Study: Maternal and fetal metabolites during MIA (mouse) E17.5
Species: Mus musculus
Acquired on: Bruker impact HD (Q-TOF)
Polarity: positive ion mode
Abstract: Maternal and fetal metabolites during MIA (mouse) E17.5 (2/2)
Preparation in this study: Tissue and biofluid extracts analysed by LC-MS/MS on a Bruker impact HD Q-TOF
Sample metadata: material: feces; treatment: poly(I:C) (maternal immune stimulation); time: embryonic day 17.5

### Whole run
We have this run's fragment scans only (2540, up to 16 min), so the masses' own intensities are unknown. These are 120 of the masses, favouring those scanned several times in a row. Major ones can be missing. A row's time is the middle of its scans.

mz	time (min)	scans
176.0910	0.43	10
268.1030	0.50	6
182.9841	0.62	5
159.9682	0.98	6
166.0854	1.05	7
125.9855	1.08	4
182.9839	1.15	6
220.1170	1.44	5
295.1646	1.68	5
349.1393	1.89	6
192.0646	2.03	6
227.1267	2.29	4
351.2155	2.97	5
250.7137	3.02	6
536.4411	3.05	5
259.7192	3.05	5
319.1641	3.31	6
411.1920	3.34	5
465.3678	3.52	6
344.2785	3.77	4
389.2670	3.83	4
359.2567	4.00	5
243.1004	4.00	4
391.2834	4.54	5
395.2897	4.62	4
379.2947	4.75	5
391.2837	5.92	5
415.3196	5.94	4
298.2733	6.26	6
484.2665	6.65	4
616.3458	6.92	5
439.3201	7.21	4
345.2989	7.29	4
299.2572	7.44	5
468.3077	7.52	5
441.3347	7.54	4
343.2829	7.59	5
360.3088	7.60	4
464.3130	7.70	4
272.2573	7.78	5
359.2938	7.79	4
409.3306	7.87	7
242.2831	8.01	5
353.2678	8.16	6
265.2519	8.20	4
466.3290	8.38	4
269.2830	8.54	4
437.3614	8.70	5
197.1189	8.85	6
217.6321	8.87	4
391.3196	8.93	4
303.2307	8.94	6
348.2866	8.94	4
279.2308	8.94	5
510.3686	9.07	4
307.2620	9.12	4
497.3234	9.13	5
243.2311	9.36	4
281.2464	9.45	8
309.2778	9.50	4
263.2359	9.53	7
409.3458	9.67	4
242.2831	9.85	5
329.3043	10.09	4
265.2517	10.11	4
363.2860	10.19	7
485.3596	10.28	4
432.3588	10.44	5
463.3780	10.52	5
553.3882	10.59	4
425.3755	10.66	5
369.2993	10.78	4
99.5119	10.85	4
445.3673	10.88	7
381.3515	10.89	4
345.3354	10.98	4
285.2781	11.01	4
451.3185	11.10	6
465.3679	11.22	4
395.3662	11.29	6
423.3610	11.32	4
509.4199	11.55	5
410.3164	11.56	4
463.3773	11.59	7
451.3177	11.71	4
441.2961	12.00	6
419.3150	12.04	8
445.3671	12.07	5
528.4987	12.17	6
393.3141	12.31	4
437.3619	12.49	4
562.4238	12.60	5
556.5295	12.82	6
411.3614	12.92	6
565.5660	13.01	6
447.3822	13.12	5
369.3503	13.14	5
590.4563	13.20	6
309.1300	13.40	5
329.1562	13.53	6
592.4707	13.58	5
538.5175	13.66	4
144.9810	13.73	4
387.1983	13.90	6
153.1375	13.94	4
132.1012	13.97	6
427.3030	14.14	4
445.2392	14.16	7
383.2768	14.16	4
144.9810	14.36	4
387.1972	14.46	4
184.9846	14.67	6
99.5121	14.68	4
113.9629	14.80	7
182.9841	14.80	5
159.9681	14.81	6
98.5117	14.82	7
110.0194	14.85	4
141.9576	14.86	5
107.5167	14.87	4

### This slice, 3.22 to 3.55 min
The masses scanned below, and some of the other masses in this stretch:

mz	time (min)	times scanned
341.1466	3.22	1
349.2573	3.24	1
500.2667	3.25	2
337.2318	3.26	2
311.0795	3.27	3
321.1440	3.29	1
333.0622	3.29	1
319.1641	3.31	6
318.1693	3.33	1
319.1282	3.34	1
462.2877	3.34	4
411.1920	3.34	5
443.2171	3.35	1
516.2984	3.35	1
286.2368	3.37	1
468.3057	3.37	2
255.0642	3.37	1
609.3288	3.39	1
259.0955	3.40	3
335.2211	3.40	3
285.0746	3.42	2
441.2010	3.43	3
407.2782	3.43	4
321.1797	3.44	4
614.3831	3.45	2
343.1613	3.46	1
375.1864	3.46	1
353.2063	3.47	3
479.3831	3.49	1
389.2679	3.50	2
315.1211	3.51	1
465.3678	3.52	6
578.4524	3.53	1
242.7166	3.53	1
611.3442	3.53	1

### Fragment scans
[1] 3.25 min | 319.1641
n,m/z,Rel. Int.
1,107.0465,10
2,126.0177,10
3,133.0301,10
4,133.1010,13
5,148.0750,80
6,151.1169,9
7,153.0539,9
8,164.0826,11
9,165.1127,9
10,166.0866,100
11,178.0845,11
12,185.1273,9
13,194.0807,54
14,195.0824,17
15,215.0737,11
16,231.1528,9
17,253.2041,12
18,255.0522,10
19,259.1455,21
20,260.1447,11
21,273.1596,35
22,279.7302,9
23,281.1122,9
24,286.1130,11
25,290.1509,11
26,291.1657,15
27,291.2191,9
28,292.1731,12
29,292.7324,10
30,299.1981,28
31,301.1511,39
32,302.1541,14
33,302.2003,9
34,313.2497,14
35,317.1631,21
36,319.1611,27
C17H23N2O4+; most likely C17H22N2O4 as [M+H]+. No structure assigned.

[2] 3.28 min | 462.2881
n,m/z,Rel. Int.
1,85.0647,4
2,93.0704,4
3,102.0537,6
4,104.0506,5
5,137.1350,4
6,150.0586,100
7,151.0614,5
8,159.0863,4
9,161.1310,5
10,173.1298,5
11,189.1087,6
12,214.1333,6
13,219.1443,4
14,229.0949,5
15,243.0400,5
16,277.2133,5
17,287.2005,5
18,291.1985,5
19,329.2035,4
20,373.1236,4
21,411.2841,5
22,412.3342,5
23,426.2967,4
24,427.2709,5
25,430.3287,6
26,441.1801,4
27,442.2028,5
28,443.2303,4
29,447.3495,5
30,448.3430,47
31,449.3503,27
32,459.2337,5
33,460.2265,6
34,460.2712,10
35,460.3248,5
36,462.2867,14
Best ion formula, uncertain: C23H44NO6S+. A better scan would help confirm this.

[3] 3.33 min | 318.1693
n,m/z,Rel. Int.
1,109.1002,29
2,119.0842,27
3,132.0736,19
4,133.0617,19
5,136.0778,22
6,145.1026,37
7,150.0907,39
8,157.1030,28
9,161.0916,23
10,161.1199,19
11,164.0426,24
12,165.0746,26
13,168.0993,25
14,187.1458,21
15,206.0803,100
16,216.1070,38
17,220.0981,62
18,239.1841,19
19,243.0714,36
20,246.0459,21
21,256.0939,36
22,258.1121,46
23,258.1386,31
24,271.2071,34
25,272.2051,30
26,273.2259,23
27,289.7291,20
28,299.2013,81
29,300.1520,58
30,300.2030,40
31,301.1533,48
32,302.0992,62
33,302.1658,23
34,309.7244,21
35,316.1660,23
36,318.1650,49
Composition C18H24NO4+; not identified further. Some main peaks are unassigned, so the spectrum may be mixed.

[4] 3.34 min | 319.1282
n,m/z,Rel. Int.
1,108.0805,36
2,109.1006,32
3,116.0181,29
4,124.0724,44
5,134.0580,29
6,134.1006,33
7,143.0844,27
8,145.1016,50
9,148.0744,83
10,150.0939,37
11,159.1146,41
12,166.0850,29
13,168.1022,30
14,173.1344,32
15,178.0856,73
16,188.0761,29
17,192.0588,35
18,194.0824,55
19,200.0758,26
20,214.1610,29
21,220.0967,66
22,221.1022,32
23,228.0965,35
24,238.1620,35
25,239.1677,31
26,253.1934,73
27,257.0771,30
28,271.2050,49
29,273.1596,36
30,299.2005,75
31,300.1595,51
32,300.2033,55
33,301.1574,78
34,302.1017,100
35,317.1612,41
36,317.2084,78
Best ion formula, uncertain: C16H19N2O5+. Some main peaks are unassigned, so the spectrum may be mixed.

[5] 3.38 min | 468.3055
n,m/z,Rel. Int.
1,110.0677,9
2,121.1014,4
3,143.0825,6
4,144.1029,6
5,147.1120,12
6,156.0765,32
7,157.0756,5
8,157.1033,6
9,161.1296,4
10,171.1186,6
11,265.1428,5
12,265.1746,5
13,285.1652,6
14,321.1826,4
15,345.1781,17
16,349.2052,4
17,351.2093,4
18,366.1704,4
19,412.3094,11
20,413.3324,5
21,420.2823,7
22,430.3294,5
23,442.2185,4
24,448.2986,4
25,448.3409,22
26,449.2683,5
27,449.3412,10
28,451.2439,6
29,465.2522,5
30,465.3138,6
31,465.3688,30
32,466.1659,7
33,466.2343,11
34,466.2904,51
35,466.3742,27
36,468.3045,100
Best ion formula, uncertain: C22H47NO7P+. A better scan would help confirm this.

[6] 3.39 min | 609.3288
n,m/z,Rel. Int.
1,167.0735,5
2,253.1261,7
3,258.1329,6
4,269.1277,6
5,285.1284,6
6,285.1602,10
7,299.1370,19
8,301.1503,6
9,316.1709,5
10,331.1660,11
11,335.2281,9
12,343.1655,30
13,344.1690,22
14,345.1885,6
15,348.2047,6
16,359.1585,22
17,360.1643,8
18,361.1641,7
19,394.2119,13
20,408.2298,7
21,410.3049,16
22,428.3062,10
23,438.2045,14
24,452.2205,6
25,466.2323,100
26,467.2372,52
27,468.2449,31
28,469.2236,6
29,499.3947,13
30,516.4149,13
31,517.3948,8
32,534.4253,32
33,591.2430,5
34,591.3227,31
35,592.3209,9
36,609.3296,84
C33H45N4O7+; most likely C33H44N4O7 as [M+H]+. No structure assigned. Confidence 0.93. Class: Tetrapyrroles and derivatives.
Annotated peaks:
- 253.1261 = C10H21O7+
- 258.1329 = C12H20NO5+
- 269.1277 = C16H17N2O2+
- 285.1602 = C22H21+
- 299.1370 = C17H19N2O3+
- 335.2281 = C14H31N4O5+
- 344.1690 = C16H26NO7+
- 348.2047 = C22H26N3O+
- 359.1585 = C19H23N2O5+
- 394.2119 = C23H28N3O3+
- 410.3049 = C27H40NO2+
- 428.3062 = C29H38N3+
- 452.2205 = C30H30NO3+
- 467.2372 = C28H35O6+
- 468.2449 = C26H34N3O5+
- 609.3296 = precursor

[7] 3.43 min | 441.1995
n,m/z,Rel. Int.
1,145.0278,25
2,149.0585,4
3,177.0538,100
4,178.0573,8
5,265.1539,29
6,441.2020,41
C24H28N2O6, seen as [M+H]+. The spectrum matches Diferuloyl putrescine, C(=O)(C=Cc1ccc(O)c(OC)c1)NCCCCNC(=O)C=Cc1ccc(O)c(OC)c1 (MSI level 2). Compound class: Benzenoids / Phenols.
Annotated peaks:
- 145.0278 = C9H5O2+
- 149.0585 = C9H9O2+ (piece *C=Cc1ccc(O)c(OC)c1)
- 177.0538 = C10H9O3+ feruloyl acylium
- 265.1539 = C14H21N2O3+ (piece *NCCCCNC(=O)C=Cc1ccc(O)c(OC)c1)
- 441.2020 = precursor

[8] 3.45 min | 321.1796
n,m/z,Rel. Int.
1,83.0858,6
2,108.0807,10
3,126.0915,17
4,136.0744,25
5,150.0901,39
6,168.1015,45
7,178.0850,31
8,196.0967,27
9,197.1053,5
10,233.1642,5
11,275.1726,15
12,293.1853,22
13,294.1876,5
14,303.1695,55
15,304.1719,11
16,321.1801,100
Composition C17H25N2O4+; not identified further. Confidence 1.00.
Annotated peaks:
- 83.0858 = C6H11+
- 108.0807 = C7H10N+
- 126.0915 = C7H12NO+
- 136.0744 = C8H10NO+
- 150.0901 = C9H12NO+
- 168.1015 = C9H14NO2+
- 178.0850 = C10H12NO2+
- 196.0967 = C10H14NO3+
- 233.1642 = C14H21N2O+ loss of C3H4O3
- 275.1726 = C16H23N2O2+ loss of CH2O2
- 293.1853 = C16H25N2O3+ loss of CO
- 303.1695 = C17H23N2O3+ loss of H2O
- 321.1801 = precursor

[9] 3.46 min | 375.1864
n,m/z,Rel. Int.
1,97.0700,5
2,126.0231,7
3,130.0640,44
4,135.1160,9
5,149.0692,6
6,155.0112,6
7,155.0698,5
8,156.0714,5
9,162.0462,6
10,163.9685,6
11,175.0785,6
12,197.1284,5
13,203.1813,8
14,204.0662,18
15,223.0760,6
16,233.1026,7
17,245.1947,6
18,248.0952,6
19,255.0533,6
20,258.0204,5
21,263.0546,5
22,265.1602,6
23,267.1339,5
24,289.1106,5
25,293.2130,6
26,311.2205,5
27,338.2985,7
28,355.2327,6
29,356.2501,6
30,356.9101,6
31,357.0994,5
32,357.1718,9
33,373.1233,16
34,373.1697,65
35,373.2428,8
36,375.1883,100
Best ion formula, uncertain: C18H28N2NaO5+. This ion alone may not settle the call.

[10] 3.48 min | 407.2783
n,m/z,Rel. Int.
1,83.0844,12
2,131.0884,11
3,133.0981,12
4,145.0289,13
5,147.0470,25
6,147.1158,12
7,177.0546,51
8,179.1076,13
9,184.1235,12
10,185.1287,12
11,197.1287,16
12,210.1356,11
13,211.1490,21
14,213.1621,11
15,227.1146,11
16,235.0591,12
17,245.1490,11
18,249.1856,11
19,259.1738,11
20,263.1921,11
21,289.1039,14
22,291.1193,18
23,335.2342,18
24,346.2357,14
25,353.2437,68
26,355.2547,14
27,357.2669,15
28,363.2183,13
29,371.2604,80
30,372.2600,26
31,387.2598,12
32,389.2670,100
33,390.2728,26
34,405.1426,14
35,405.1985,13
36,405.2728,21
Composition C24H39O5+; not identified further.

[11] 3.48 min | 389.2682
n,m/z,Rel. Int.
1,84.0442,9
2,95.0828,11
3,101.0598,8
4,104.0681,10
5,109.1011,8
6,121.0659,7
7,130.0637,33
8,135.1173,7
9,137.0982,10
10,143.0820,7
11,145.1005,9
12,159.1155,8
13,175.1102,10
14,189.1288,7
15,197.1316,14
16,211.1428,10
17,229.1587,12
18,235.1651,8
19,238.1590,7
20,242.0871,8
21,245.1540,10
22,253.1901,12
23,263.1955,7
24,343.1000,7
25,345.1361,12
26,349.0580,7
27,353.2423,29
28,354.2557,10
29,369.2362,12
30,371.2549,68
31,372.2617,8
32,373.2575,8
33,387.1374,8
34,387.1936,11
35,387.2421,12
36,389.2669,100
C24H37O4+; most likely C24H36O4 as [M+H]+. No structure assigned.

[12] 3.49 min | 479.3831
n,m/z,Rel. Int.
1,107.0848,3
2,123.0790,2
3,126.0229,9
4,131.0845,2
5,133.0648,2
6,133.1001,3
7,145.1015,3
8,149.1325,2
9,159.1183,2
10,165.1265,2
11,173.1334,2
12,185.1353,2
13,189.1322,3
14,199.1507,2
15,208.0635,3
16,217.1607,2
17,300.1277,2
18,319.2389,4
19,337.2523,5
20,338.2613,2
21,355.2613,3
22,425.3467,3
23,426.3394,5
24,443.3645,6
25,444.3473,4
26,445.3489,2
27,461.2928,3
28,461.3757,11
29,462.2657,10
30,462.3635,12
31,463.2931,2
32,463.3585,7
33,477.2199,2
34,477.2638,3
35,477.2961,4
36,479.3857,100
Neutral losses: H2O + NH3 to 444.3473. Low-mass fragments fit 149.1325 C11H17+, 133.1001 C10H13+, 131.0845 C10H11+, 107.0848 C8H11+. No formula scored well. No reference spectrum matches.

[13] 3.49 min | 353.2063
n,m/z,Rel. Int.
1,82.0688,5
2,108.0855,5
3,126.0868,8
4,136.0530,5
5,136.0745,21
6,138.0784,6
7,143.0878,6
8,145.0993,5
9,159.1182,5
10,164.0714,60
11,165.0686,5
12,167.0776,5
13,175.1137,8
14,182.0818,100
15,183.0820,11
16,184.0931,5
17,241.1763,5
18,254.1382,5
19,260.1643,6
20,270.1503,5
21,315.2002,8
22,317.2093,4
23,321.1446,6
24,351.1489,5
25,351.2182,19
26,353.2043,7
Best ion formula, uncertain: C18H29N2O5+. Confidence 0.81.
Annotated peaks:
- 136.0745 = C8H10NO+
- 145.0993 = C11H13+
- 165.0686 = C13H9+
- 182.0818 = C12H10N2+•
- 254.1382 = C13H20NO4+ loss of C5H9NO
- 260.1643 = C16H22NO2+ loss of C2H7NO3
- 353.2043 = precursor
Structure candidates for C18H28N2O5 [M+H]+, most likely first:
- CC(C)(C)OC(=O)NC(C=CC(=O)OC1CCC1)CC1CCNC1=O, p=0.19
- CCOC(=O)CCCCCC1C(=O)NC(=O)N(C2CCCCC2)C1=O, p=0.05
- something else, p=0.76

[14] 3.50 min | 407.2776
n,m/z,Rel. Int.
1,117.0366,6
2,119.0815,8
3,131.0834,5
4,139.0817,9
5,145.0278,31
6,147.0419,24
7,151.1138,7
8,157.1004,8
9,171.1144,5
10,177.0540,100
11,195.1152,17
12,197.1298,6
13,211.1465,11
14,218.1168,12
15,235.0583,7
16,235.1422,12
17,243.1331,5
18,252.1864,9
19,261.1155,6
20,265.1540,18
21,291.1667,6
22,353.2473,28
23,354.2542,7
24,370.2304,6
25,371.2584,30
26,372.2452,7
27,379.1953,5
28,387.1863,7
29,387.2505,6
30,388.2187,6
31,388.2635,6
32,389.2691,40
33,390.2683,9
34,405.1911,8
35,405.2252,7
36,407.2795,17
Composition C24H39O5+; not identified further. Confidence 0.99.
Annotated peaks:
- 145.0278 = C9H5O2+
- 157.1004 = C12H13+
- 177.0540 = C10H9O3+
- 195.1152 = C15H15+
- 211.1465 = C16H19+
- 353.2473 = C24H33O2+ loss of 3 H2O
- 371.2584 = C24H35O3+ loss of 2 H2O
- 407.2795 = precursor

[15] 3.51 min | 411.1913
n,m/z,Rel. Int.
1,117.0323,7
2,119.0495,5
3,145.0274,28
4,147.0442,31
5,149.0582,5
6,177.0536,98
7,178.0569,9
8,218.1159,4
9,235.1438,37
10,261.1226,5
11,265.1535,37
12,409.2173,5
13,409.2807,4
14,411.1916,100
Likely COc1cc(C=CC(=O)NCCCCNC(=O)C=Cc2ccc(O)cc2)ccc1O (C23H26N2O5, [M+H]+). Confidence 0.71. Class: Cinnamic acids and derivatives.
Annotated peaks:
- 117.0323 = C8H5O+
- 119.0495 = C8H7O+ (piece *C=Cc1ccc(O)cc1)
- 145.0274 = C9H5O2+
- 147.0442 = C9H7O2+ coumaroyl acylium
- 149.0582 = C9H9O2+
- 177.0536 = C10H9O3+ feruloyl acylium
- 218.1159 = C13H16NO2+ (piece *CCCCNC(=O)C=Cc1ccc(O)cc1)
- 235.1438 = C13H19N2O2+ (piece *NCCCCNC(=O)C=Cc1ccc(O)cc1)
- 261.1226 = C14H17N2O3+
- 265.1535 = C14H21N2O3+
- 411.1916 = precursor
Structure candidates for C23H26N2O5 [M+H]+, most likely first:
- COc1cc(C=CC(=O)NCCCCNC(=O)C=Cc2ccc(O)cc2)ccc1O, p=0.71
- Coumaroyl feruloylputrescine, COc1cc(C=CC(=O)N(CCCCN)C(=O)C=Cc2ccc(O)cc2)ccc1O, p=0.04
- something else, p=0.25

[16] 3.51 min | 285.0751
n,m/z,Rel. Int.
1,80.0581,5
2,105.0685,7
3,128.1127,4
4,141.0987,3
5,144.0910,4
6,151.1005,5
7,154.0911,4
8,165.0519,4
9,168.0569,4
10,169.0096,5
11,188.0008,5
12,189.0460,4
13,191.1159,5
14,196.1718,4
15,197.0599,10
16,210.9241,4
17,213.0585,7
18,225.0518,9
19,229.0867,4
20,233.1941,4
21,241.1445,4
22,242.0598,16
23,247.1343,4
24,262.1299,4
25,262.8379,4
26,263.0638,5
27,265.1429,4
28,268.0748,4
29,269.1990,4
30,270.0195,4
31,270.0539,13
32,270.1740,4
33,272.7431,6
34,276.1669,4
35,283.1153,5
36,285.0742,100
Composition C16H13O5+; not identified further.

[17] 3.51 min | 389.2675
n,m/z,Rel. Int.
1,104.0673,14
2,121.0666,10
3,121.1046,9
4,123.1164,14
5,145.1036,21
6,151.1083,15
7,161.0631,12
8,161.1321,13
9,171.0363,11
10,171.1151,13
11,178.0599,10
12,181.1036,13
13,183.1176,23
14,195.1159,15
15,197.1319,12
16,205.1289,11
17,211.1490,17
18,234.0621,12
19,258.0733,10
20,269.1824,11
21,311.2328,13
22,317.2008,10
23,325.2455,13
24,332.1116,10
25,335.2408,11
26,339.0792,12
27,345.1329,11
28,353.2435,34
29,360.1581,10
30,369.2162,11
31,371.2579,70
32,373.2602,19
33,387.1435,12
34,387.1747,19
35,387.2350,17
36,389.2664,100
Composition C24H37O4+; not identified further.

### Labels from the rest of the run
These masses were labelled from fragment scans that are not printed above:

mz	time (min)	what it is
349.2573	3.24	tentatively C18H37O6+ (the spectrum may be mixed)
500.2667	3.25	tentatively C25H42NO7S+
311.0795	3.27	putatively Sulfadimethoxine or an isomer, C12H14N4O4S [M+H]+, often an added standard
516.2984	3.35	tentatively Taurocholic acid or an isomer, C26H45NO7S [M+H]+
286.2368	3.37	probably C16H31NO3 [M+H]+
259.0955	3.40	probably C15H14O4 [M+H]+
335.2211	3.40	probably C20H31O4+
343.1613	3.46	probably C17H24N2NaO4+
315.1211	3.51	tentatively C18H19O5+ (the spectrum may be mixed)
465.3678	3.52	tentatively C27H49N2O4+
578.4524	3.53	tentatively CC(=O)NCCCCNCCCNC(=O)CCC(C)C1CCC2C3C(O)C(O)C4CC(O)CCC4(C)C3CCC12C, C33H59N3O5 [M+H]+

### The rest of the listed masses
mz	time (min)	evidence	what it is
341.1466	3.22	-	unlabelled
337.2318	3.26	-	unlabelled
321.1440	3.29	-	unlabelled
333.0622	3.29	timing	probably [M+Na]+ of the molecule that gives 311.0795 (putatively Sulfadimethoxine or an isomer), often an added standard
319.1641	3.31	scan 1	probably C17H22N2O4 [M+H]+
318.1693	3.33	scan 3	probably C18H24NO4+ (the spectrum may be mixed)
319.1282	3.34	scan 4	tentatively C16H19N2O5+ (the spectrum may be mixed)
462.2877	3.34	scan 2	tentatively C23H44NO6S+
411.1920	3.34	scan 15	likely COc1cc(C=CC(=O)NCCCCNC(=O)C=Cc2ccc(O)cc2)ccc1O, C23H26N2O5 [M+H]+
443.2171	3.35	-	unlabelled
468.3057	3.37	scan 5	tentatively C22H47NO7P+
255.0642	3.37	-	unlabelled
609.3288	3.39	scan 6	probably C33H44N4O7 [M+H]+
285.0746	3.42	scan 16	probably C16H13O5+
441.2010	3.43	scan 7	putatively Diferuloyl putrescine, C24H28N2O6 [M+H]+
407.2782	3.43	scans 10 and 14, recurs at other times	probably C24H39O5+ (perhaps background, or a peak's tail)
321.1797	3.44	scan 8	C17H25N2O4+
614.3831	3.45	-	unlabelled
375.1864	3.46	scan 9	tentatively C18H28N2NaO5+
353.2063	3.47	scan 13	tentatively C18H29N2O5+
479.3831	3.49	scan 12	unlabelled
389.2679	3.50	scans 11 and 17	probably C24H36O4 [M+H]+
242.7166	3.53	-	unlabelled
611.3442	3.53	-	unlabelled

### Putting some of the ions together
- At 3.27 min, 2 masses probably come from one molecule, putatively Sulfadimethoxine or an isomer (C12H14N4O4S), often an added standard: 311.0795 [M+H]+ and 333.0622 [M+Na]+.